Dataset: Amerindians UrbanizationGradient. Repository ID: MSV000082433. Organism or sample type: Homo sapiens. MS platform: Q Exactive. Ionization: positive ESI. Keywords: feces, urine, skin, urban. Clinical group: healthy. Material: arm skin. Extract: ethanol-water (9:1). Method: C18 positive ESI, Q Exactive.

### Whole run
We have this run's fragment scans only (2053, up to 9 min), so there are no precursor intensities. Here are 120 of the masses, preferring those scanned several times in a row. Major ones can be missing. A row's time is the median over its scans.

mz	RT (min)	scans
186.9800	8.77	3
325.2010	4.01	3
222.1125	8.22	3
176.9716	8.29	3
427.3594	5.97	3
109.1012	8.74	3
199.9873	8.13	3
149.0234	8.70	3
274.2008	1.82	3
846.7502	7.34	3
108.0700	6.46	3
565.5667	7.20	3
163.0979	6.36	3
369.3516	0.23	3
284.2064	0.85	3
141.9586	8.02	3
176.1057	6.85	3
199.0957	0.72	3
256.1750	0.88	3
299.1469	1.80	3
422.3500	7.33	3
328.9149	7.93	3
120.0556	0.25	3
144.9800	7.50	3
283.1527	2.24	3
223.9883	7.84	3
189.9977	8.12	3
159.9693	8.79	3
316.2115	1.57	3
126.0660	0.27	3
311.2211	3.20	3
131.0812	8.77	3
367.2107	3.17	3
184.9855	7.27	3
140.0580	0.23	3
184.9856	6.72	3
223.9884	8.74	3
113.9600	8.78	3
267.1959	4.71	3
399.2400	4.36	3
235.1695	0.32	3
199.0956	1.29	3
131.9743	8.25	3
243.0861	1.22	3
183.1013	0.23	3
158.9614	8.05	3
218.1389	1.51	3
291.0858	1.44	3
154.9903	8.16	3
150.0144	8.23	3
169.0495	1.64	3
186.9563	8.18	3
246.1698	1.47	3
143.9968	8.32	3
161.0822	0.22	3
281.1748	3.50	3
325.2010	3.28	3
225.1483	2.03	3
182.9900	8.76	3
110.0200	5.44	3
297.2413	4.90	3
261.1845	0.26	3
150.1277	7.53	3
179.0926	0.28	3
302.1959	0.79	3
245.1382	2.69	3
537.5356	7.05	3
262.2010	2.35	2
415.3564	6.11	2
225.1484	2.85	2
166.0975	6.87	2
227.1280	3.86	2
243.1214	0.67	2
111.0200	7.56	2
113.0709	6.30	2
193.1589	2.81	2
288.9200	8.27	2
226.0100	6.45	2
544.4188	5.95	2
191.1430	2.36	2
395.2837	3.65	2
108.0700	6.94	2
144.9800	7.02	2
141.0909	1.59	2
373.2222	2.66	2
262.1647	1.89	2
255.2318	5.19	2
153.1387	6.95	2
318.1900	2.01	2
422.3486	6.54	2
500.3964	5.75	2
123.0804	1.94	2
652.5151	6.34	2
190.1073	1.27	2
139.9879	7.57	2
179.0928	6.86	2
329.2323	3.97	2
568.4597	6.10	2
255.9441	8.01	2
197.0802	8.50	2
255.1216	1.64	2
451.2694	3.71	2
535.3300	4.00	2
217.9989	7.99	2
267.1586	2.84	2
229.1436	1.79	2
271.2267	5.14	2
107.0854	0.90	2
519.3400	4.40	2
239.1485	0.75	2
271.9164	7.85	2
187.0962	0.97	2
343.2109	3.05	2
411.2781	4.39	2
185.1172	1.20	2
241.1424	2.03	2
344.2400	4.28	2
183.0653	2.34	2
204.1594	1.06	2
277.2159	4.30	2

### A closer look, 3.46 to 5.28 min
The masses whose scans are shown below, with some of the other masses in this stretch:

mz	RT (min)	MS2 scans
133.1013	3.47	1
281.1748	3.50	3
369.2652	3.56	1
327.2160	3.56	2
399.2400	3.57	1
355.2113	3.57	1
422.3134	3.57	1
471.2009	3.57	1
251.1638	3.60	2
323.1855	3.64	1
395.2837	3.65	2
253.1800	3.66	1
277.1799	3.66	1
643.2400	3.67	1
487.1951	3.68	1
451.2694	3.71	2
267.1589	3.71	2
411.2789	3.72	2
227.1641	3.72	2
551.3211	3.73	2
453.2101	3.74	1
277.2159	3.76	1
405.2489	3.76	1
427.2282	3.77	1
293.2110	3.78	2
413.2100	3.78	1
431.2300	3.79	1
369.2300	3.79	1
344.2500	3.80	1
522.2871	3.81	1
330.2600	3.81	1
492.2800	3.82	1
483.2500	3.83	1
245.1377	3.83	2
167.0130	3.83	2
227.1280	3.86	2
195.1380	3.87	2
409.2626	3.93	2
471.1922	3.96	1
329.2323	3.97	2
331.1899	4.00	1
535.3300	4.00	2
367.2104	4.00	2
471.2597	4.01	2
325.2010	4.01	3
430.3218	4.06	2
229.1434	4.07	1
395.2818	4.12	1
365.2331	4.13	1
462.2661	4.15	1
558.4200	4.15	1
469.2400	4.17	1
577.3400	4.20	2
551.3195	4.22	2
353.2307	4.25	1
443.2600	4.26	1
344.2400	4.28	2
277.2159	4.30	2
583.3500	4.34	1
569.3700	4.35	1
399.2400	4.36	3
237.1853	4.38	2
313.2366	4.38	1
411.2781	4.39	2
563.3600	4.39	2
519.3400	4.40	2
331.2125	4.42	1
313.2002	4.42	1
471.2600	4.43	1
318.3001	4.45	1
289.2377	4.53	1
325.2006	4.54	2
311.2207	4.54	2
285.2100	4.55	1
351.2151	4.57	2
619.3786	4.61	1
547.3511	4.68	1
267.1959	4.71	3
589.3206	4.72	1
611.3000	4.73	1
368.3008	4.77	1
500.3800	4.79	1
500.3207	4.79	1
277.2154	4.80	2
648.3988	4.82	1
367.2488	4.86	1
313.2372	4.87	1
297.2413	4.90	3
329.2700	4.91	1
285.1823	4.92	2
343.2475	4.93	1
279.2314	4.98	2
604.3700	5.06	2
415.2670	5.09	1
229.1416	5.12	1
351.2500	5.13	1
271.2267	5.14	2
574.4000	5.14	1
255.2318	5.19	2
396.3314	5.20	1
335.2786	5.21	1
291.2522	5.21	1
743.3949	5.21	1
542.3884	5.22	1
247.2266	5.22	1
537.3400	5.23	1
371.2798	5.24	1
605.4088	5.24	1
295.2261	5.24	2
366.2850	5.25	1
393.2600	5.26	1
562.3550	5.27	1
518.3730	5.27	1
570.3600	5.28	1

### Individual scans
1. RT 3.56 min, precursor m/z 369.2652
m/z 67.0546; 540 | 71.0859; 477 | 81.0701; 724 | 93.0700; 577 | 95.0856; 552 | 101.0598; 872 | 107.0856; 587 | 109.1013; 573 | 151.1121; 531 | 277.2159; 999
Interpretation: Tentative composition C21H37O5+. (p = 0.80).
Peaks:
67.0546 = C5H7+
71.0859 = C5H11+
81.0701 = C6H9+
93.0700 = C7H9+
95.0856 = C7H11+
101.0598 = C5H9O2+
107.0856 = C8H11+
109.1013 = C8H13+
151.1121 = C10H15O+
277.2159 = C18H29O2+ (C3H8O3 lost)

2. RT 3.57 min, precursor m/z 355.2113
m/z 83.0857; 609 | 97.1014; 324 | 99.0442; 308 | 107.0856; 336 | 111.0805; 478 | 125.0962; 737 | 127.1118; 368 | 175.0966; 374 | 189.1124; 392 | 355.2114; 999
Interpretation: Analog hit: 2-[5-[2-[2-[5-(2-oxopropyl)oxolan-2-yl]propanoyloxy]butyl]oxolan-2-yl]propanoic acid | CCC(CC1CCC(C(C)C(=O)O)O1)OC(=O)C(C)C1CCC(CC(C)=O)O1 | [M+H-H2O]+ | delta -26.0157 | -C2H2. Ion formula C19H31O6+. The formula is firmer than the structure.
Peaks:
83.0857 = C6H11+
97.1014 = C7H13+
99.0442 = C5H7O2+
107.0856 = C8H11+
111.0805 = C7H11O+
127.1118 = C8H15O+
175.0966 = C8H15O4+
355.2114 = precursor

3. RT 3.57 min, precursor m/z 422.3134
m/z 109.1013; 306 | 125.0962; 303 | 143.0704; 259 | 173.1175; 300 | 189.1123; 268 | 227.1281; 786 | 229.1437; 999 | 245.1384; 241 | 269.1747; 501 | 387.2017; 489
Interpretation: A weak lead: MG 18:1;O3, C21H40O7, [M+NH4]+. (p = 0.52).
Peaks:
109.1013 = C8H13+
143.0704 = C7H11O3+
173.1175 = C9H17O3+
189.1123 = C9H17O4+
227.1281 = C12H19O4+
229.1437 = C12H21O4+

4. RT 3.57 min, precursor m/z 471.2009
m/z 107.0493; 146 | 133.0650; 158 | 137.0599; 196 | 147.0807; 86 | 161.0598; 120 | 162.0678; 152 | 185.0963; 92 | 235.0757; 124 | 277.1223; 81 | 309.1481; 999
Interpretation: Tentative composition C26H31O8+. (p = 0.75).
Peaks:
107.0493 = C7H7O+
133.0650 = C9H9O+
137.0599 = C8H9O2+
147.0807 = C10H11O+
161.0598 = C10H9O2+
162.0678 = C10H10O2+•
185.0963 = C13H13O+
235.0757 = C16H11O2+
277.1223 = C19H17O2+
309.1481 = C20H21O3+

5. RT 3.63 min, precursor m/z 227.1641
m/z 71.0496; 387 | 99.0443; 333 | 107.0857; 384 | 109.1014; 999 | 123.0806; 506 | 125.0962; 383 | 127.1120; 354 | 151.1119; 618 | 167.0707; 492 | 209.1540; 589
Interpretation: Composition C13H23O3+; not identified further. (p = 1.00).
Peaks:
71.0496 = C4H7O+
99.0443 = C5H7O2+
107.0857 = C8H11+
109.1014 = C8H13+
127.1120 = C8H15O+
151.1119 = C10H15O+ (C3H8O2 lost)
209.1540 = C13H21O2+ (H2O lost)

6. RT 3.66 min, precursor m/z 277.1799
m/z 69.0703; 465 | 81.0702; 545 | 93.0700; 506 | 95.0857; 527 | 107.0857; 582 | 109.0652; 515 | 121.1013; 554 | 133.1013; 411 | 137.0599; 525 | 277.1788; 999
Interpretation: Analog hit: 2-Methyl-6-methylidene-9-propan-2-yl-11-oxatricyclo[6.2.1.01,5]undecan-8-ol | C=C1CC2(O)OC3(CC2C(C)C)C(C)CCC13 | [M+H-H2O]+ | delta +58.0055 | +C2H2O2. That gives C17H25O3+. The link is tentative.
Peaks:
69.0703 = C5H9+
81.0702 = C6H9+
93.0700 = C7H9+
95.0857 = C7H11+
107.0857 = C8H11+
109.0652 = C7H9O+
137.0599 = C8H9O2+
277.1788 = precursor

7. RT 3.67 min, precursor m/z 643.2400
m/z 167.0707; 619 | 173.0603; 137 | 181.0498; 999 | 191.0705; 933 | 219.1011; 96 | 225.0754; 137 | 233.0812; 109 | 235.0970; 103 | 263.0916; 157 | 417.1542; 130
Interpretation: Ion C33H39O13+, likely [M+H]+ of C33H38O13; structure open. (p = 0.87).
Peaks:
167.0707 = C9H11O3+
173.0603 = C11H9O2+
181.0498 = C9H9O4+
191.0705 = C11H11O3+
219.1011 = C13H15O3+
225.0754 = C11H13O5+
233.0812 = C13H13O4+
235.0970 = C13H15O4+
263.0916 = C14H15O5+
417.1542 = C22H25O8+

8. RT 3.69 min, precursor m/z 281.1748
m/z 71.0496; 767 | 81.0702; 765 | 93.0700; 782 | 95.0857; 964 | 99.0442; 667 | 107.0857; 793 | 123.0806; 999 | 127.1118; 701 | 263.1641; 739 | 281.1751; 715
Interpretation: Composition C16H25O4+; not identified further. (p = 1.00).
Peaks:
71.0496 = C4H7O+
81.0702 = C6H9+
93.0700 = C7H9+
95.0857 = C7H11+
99.0442 = C5H7O2+
107.0857 = C8H11+
127.1118 = C8H15O+
263.1641 = C16H23O3+ (H2O lost)
281.1751 = precursor

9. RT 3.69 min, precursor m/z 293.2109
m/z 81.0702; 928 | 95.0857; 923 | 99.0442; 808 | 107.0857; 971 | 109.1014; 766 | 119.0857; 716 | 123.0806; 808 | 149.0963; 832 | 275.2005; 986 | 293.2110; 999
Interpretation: Composition C18H29O3+; not identified further. (p = 1.00).
Peaks:
81.0702 = C6H9+
95.0857 = C7H11+
99.0442 = C5H7O2+
107.0857 = C8H11+
109.1014 = C8H13+
119.0857 = C9H11+
149.0963 = C10H13O+
275.2005 = C18H27O2+ (H2O lost)
293.2110 = precursor

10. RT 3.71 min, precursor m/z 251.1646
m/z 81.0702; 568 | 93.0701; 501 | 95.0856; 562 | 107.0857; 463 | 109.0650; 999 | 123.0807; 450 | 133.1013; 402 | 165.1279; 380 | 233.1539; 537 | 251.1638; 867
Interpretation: Composition C15H23O3+; not identified further. (p = 1.00).
Peaks:
81.0702 = C6H9+
93.0701 = C7H9+
95.0856 = C7H11+
107.0857 = C8H11+
109.0650 = C7H9O+
165.1279 = C11H17O+ (C4H6O2 lost)
233.1539 = C15H21O2+ (H2O lost)
251.1638 = precursor

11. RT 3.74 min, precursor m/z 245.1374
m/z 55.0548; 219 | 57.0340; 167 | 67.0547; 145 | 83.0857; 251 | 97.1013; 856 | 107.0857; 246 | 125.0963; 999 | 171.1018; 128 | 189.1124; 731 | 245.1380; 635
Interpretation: Composition C12H21O5+; not identified further. (p = 1.00).
Peaks:
55.0548 = C4H7+
57.0340 = C3H5O+
67.0547 = C5H7+
83.0857 = C6H11+
97.1013 = C7H13+
107.0857 = C8H11+
171.1018 = C9H15O3+ (C3H6O2 lost)
189.1124 = C9H17O4+ (C3H4O lost)
245.1380 = precursor

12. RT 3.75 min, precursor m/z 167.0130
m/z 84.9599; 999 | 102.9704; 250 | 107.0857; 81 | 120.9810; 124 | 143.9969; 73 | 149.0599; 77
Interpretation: Likely inorganic or metal-containing ion. (p = 0.80)

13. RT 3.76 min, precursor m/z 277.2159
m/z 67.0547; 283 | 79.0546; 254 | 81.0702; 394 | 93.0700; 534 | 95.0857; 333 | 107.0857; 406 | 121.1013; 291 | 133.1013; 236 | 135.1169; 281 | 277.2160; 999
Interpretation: Composition C18H29O2+; not identified further. (p = 1.00).
Peaks:
67.0547 = C5H7+
79.0546 = C6H7+
81.0702 = C6H9+
93.0700 = C7H9+
95.0857 = C7H11+
107.0857 = C8H11+
135.1169 = C10H15+
277.2160 = precursor

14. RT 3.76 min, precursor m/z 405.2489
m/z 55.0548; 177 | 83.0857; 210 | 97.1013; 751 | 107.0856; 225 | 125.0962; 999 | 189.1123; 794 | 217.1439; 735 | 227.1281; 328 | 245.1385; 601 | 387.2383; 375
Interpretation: Tentative composition C20H37O8+.
Peaks:
55.0548 = C4H7+
83.0857 = C6H11+
97.1013 = C7H13+
107.0856 = C8H11+
189.1123 = C9H17O4+
217.1439 = C11H21O4+
227.1281 = C12H19O4+
245.1385 = C12H21O5+
387.2383 = C20H35O7+ (H2O lost)

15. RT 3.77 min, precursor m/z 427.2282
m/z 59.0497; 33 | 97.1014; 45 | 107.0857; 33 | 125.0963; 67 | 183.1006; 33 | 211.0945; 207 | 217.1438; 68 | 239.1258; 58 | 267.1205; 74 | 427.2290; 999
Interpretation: Tentative composition C20H36NaO8+.
Peaks:
59.0497 = C3H7O+
97.1014 = C7H13+
107.0857 = C8H11+
211.0945 = C9H16NaO4+
217.1438 = C11H21O4+
239.1258 = C11H20NaO4+
267.1205 = C12H20NaO5+
427.2290 = precursor

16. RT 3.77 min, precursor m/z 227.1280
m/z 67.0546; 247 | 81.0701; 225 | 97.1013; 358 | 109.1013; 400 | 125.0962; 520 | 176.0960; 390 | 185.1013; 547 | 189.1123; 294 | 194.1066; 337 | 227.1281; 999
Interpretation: Composition C12H19O4+; not identified further. Possibly formed in the source. (p = 0.99).
Peaks:
67.0546 = C5H7+
81.0701 = C6H9+
97.1013 = C7H13+
109.1013 = C8H13+
189.1123 = C9H17O4+ (C3H2 lost)
227.1281 = precursor

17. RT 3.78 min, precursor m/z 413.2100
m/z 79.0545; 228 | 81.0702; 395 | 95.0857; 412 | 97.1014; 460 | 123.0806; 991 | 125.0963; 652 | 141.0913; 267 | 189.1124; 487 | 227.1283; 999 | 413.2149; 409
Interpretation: Fragments with one fitting formula: 141.0913 C8H13O2+, 97.1014 C7H13+, 95.0857 C7H11+, 81.0702 C6H9+, 79.0545 C6H7+. No confident formula. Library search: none.

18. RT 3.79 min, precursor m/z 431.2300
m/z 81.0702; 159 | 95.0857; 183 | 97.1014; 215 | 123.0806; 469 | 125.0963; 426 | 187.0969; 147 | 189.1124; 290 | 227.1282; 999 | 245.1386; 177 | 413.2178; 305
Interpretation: Tentative composition C21H35O9+.
Peaks:
81.0702 = C6H9+
95.0857 = C7H11+
97.1014 = C7H13+
187.0969 = C9H15O4+
189.1124 = C9H17O4+
227.1282 = C12H19O4+
245.1386 = C12H21O5+
413.2178 = C21H33O8+ (H2O lost)

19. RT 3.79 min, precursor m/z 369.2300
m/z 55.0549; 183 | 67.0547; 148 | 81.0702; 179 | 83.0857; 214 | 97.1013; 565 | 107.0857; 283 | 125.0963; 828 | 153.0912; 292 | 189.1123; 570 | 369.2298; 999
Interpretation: Fragments with one fitting formula: 107.0857 C8H11+, 97.1013 C7H13+, 83.0857 C6H11+, 81.0702 C6H9+, 67.0547 C5H7+, 55.0549 C4H7+. No confident formula. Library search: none.

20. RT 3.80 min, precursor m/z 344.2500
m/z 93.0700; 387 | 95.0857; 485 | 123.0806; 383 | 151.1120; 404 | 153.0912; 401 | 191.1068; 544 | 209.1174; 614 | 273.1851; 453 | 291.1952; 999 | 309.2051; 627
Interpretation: Fragments with one fitting formula: 95.0857 C7H11+, 93.0700 C7H9+. No confident formula. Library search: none.

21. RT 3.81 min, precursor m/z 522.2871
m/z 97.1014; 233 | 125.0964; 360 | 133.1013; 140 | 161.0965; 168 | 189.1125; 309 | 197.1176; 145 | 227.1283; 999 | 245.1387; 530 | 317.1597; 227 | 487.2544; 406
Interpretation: Fragments with one fitting formula: 97.1014 C7H13+. No confident formula. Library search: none.

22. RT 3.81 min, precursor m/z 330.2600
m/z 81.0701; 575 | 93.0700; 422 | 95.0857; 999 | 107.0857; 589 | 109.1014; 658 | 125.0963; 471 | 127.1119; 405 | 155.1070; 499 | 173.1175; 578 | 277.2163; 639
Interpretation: Fragments with one fitting formula: 127.1119 C8H15O+, 109.1014 C8H13+, 107.0857 C8H11+, 95.0857 C7H11+, 93.0700 C7H9+, 81.0701 C6H9+. No confident formula. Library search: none.

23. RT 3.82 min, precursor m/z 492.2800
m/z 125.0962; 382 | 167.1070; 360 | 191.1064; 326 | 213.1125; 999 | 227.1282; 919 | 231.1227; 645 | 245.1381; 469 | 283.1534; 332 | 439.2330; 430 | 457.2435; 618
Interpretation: Tentative composition C23H42NO10+.
Peaks:
167.1070 = C10H15O2+
191.1064 = C12H15O2+
213.1125 = C11H17O4+
227.1282 = C12H19O4+
231.1227 = C11H19O5+
245.1381 = C12H21O5+
283.1534 = C15H23O5+
439.2330 = C23H35O8+ (2 H2O + NH3 lost)
457.2435 = C23H37O9+ (H2O + NH3 lost)

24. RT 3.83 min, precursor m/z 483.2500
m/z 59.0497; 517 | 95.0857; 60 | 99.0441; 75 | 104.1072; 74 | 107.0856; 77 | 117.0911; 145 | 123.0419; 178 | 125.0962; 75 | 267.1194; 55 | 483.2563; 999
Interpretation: Fragments with one fitting formula: 117.0911 C6H13O2+, 107.0856 C8H11+, 104.1072 C5H14NO+, 99.0441 C5H7O2+, 95.0857 C7H11+, 59.0497 C3H7O+. No confident formula. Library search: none.

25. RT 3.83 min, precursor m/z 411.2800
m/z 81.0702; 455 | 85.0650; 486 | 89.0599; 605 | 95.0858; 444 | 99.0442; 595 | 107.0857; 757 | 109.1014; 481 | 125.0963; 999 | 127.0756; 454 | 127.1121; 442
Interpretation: Fragments with one fitting formula: 127.1121 C8H15O+, 127.0756 C7H11O2+, 109.1014 C8H13+, 107.0857 C8H11+, 99.0442 C5H7O2+, 95.0858 C7H11+, 89.0599 C4H9O2+, 85.0650 C5H9O+, 81.0702 C6H9+. No confident formula. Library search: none.

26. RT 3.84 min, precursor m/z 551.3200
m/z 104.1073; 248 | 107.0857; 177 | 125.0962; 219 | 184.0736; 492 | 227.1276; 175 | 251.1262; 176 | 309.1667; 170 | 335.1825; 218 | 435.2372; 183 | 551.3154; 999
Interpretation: Fragments with one fitting formula: 107.0857 C8H11+, 104.1073 C5H14NO+. No confident formula. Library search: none.

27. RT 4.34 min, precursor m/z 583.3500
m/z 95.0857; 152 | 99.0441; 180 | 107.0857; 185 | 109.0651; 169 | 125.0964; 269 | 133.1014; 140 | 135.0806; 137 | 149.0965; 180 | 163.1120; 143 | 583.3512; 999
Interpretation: Fragments with one fitting formula: 163.1120 C11H15O+, 149.0965 C10H13O+, 109.0651 C7H9O+, 107.0857 C8H11+, 99.0441 C5H7O2+, 95.0857 C7H11+. Ranked ion formulas (unconfirmed): C31H51O10+ 0.16. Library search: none.

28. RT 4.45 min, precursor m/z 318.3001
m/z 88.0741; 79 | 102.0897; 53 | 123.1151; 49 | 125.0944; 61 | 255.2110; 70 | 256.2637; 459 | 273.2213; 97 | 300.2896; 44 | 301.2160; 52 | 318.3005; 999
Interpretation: Composition C18H40NO3+; not identified further. This scan alone may not settle the call.

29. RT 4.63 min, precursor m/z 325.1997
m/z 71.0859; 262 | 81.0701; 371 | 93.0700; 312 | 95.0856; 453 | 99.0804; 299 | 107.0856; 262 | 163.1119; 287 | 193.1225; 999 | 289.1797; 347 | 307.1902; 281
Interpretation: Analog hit: FA 18:3;O2 | [M+H-H2O]+ | delta +31.9898 | +O2. That gives C18H29O5+. Treat the relationship as a lead only.
Peaks:
71.0859 = C5H11+
81.0701 = C6H9+
93.0700 = C7H9+
95.0856 = C7H11+
99.0804 = C6H11O+
107.0856 = C8H11+
163.1119 = C11H15O+
307.1902 = C18H27O4+ (H2O lost)

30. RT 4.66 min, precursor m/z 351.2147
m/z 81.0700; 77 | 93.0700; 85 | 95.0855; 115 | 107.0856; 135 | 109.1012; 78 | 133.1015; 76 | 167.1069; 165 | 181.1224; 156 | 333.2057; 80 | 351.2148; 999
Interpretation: Composition C18H32NaO5+; not identified further. This ion alone may not settle the call. (p = 0.90).
Peaks:
81.0700 = C6H9+
93.0700 = C7H9+
95.0855 = C7H11+
107.0856 = C8H11+
109.1012 = C8H13+
167.1069 = C10H15O2+
181.1224 = C11H17O2+
351.2148 = precursor

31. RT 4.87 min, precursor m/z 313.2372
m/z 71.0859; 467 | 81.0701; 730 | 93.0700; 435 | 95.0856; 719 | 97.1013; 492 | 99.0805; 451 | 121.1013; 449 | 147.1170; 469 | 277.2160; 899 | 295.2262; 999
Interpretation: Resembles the [M+H-H2O]+ spectrum of FA 18:2;O (m/z 279.2319); the precursor differs by +H2O2. Ion formula C18H33O4+. Probably two hydroxyls across a double bond; the site is not known. Treat the relationship as a lead only.
Peaks:
71.0859 = C5H11+
81.0701 = C6H9+
93.0700 = C7H9+
95.0856 = C7H11+
97.1013 = C7H13+
99.0805 = C6H11O+
147.1170 = C11H15+
277.2160 = C18H29O2+ (2 H2O lost)
295.2262 = C18H31O3+ (H2O lost)

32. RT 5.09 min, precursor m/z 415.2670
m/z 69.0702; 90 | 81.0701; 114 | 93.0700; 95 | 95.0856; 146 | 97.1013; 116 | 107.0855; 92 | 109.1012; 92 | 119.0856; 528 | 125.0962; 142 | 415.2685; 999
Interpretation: Tentative composition C22H39O7+. (p = 0.76).
Peaks:
69.0702 = C5H9+
81.0701 = C6H9+
93.0700 = C7H9+
95.0856 = C7H11+
97.1013 = C7H13+
107.0855 = C8H11+
109.1012 = C8H13+
119.0856 = C9H11+
415.2685 = precursor

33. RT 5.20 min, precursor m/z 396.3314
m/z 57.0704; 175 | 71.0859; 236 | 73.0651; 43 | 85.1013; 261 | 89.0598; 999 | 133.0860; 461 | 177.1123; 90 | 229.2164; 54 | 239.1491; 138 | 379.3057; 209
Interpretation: [M+NH4]+ of C20H42O6; a weak lead is 2-[2-[2-[2-(2-decoxyethoxy)ethoxy]ethoxy]ethoxy]ethanol, CCCCCCCCCCOCCOCCOCCOCCOCCO or something close to it. (p = 0.53).
Peaks:
57.0704 = C4H9+
71.0859 = C5H11+
73.0651 = C4H9O+
85.1013 = C6H13+
89.0598 = C4H9O2+
177.1123 = C8H17O4+
239.1491 = C10H23O6+
379.3057 = C20H43O6+ (NH3 lost)

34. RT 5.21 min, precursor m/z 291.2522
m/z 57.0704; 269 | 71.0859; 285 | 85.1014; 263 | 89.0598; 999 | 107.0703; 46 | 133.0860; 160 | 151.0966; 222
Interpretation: [M+H]+ of C16H34O4; a weak lead is 2-[2-(2-decoxyethoxy)ethoxy]ethanol, CCCCCCCCCCOCCOCCOCCO or something close to it. (p = 0.54).
Peaks:
57.0704 = C4H9+
71.0859 = C5H11+
85.1014 = C6H13+
107.0703 = C4H11O3+
151.0966 = C6H15O4+

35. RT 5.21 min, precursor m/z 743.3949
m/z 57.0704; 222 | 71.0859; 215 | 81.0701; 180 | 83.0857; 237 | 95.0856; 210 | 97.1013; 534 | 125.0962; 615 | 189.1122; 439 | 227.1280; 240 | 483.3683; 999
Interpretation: A weak lead: PI 25:1;O2, C34H63O15P, [M+H]+. (p = 0.65).
Peaks:
57.0704 = C4H9+
71.0859 = C5H11+
81.0701 = C6H9+
83.0857 = C6H11+
95.0856 = C7H11+
97.1013 = C7H13+
189.1122 = C9H17O4+
227.1280 = C12H19O4+
483.3683 = C28H51O6+

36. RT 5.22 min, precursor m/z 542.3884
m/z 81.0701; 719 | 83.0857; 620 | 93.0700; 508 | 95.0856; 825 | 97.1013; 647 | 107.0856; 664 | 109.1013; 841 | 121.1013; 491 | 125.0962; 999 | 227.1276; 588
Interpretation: Ion C26H56NO10+, likely [M+NH4]+ of C26H52O10; structure open. This scan alone may not settle the call. (p = 0.89).
Peaks:
81.0701 = C6H9+
83.0857 = C6H11+
93.0700 = C7H9+
95.0856 = C7H11+
97.1013 = C7H13+
107.0856 = C8H11+
109.1013 = C8H13+
227.1276 = C12H19O4+
Candidates for C26H52O10 [M+NH4]+, with the chance of each:
CCCCCCCCCCOCCOCCOCCOCCOCCOCCOCCOCC(=O)O (46%)
other (54%)

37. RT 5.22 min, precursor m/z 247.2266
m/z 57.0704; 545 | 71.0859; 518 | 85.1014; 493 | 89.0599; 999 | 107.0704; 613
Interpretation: [M+H]+ of C14H30O3; a weak lead is 2-(2-decoxyethoxy)ethanol, CCCCCCCCCCOCCOCCO or something close to it. (p = 0.69). Likely class: Organooxygen compounds.
Peaks:
57.0704 = C4H9+
71.0859 = C5H11+
85.1014 = C6H13+
107.0704 = C4H11O3+

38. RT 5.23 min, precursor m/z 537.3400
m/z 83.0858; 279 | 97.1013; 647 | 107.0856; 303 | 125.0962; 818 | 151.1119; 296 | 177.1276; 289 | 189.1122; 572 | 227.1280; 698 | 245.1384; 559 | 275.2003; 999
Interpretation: Ranked ion formulas (unconfirmed): C30H49O8+ 0.64; C28H50NaO8+ 0.21. If right, neutral C30H48O8, [M+H]+. Under C30H49O8+: fragments: 275.2003 C18H27O2+, 245.1384 C12H21O5+, 227.1280 C12H19O4+, 189.1122 C9H17O4+, 177.1276 C12H17O+, 151.1119 C10H15O+, 107.0856 C8H11+, 97.1013 C7H13+, 83.0858 C6H11+. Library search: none.

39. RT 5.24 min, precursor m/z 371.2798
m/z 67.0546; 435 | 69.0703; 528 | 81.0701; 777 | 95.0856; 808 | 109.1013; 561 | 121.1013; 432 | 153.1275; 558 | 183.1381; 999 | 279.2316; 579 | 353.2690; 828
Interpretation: A weak lead: MG 18:2;O, C21H38O5, [M+H]+. (p = 0.55).
Peaks:
67.0546 = C5H7+
69.0703 = C5H9+
81.0701 = C6H9+
95.0856 = C7H11+
109.1013 = C8H13+
153.1275 = C10H17O+
183.1381 = C11H19O2+
279.2316 = C18H31O2+ (C3H8O3 lost)
353.2690 = C21H37O4+ (H2O lost)

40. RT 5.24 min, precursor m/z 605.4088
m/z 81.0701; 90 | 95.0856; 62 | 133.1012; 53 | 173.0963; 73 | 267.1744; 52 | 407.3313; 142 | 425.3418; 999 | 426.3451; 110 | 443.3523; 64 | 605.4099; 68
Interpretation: Fragments with one fitting formula: 95.0856 C7H11+, 81.0701 C6H9+. No confident formula. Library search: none.

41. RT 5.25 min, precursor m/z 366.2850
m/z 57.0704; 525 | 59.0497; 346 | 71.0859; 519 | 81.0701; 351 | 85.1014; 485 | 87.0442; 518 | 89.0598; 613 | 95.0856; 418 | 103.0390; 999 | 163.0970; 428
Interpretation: Composition C18H40NO6+; not identified further. (p = 0.94).
Peaks:
57.0704 = C4H9+
59.0497 = C3H7O+
71.0859 = C5H11+
81.0701 = C6H9+
85.1014 = C6H13+
87.0442 = C4H7O2+
89.0598 = C4H9O2+
95.0856 = C7H11+
103.0390 = C4H7O3+
163.0970 = C7H15O4+

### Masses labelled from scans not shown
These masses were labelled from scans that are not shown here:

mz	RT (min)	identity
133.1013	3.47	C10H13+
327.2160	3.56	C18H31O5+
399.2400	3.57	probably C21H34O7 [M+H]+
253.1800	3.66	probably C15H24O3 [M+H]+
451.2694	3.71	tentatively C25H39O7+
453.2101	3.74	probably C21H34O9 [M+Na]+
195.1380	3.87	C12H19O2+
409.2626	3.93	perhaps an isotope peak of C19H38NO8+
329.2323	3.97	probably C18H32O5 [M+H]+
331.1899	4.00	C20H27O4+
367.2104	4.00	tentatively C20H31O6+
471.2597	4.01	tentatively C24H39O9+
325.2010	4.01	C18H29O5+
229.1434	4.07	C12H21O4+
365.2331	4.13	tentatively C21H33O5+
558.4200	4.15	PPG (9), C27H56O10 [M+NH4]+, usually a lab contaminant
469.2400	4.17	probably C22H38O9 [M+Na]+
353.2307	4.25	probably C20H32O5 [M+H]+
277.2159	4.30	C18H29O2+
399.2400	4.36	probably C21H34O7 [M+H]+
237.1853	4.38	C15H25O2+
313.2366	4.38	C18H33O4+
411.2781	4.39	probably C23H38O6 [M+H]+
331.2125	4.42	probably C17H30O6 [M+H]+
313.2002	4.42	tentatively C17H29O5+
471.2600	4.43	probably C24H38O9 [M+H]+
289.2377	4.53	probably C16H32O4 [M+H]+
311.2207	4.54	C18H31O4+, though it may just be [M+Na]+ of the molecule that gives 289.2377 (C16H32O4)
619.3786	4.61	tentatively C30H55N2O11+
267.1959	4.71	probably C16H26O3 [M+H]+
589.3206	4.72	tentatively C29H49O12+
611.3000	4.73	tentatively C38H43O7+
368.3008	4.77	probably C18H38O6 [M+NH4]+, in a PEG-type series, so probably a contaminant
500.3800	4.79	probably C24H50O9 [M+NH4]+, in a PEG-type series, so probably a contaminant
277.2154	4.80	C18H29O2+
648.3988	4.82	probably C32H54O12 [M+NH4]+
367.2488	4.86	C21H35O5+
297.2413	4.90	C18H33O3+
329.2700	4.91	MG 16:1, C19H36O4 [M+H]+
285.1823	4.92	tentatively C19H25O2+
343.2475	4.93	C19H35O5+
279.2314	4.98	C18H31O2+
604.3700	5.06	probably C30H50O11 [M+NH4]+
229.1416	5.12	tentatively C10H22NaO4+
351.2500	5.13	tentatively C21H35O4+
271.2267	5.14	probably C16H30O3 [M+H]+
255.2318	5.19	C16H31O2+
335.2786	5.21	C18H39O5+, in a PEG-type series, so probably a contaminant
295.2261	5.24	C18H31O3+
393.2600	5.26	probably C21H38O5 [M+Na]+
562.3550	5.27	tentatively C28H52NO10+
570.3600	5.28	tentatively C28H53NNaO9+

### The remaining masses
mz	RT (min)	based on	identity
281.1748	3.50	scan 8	C16H25O4+
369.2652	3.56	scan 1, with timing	probably [M+H-2H2O]+ of the molecule that gives 422.3134 (tentatively MG 18:1;O3)
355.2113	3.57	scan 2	C19H31O6+
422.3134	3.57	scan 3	tentatively MG 18:1;O3, C21H40O7 [M+NH4]+
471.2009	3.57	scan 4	tentatively C26H31O8+
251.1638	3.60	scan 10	C15H23O3+
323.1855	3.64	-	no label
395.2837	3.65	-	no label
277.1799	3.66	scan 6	C17H25O3+
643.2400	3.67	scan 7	probably C33H38O13 [M+H]+
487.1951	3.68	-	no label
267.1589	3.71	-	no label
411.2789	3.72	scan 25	no label
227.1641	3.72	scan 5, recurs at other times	C13H23O3+ (perhaps background, or a peak's tail)
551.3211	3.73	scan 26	no label
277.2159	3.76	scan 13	C18H29O2+
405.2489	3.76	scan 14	tentatively C20H37O8+
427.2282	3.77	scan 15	tentatively C20H36NaO8+
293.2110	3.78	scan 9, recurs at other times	C18H29O3+ (perhaps background, or a peak's tail)
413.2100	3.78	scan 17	no label
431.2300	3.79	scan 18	tentatively C21H35O9+
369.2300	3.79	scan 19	no label
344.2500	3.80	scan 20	no label
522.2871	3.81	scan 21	no label
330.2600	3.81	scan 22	no label
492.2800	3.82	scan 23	tentatively C23H42NO10+
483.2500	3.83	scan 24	no label
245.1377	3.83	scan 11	C12H21O5+
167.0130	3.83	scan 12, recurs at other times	probably an inorganic or metal-containing ion (perhaps background, or a peak's tail)
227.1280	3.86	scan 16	C12H19O4+
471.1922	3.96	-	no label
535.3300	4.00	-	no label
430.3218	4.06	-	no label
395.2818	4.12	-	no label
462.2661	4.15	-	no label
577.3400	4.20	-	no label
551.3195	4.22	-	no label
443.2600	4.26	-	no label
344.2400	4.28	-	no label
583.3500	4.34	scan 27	no label
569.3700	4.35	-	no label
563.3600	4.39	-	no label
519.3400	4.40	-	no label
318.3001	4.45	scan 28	probably C18H40NO3+
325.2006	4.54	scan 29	C18H29O5+
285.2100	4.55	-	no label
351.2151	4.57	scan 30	probably C18H32NaO5+
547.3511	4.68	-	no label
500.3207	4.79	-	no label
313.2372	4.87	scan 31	C18H33O4+
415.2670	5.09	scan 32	tentatively C22H39O7+
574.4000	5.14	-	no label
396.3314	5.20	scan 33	tentatively 2-[2-[2-[2-(2-decoxyethoxy)ethoxy]ethoxy]ethoxy]ethanol or an isomer, C20H42O6 [M+NH4]+, usually a lab contaminant
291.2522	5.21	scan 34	tentatively 2-[2-(2-decoxyethoxy)ethoxy]ethanol or an isomer, C16H34O4 [M+H]+, usually a lab contaminant
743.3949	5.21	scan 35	tentatively PI 25:1;O2, C34H63O15P [M+H]+
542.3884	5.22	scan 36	probably C26H52O10 [M+NH4]+
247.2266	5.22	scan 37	tentatively 2-(2-decoxyethoxy)ethanol or an isomer, C14H30O3 [M+H]+, usually a lab contaminant
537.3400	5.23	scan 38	no label
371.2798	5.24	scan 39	tentatively MG 18:2;O, C21H38O5 [M+H]+
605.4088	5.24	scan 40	no label
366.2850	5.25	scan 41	C18H40NO6+
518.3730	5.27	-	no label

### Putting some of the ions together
- At 3.57 min, 2 masses probably come from one molecule, tentatively MG 18:1;O3 (C21H40O7): 422.3134 [M+NH4]+ and 369.2652 [M+H-2H2O]+.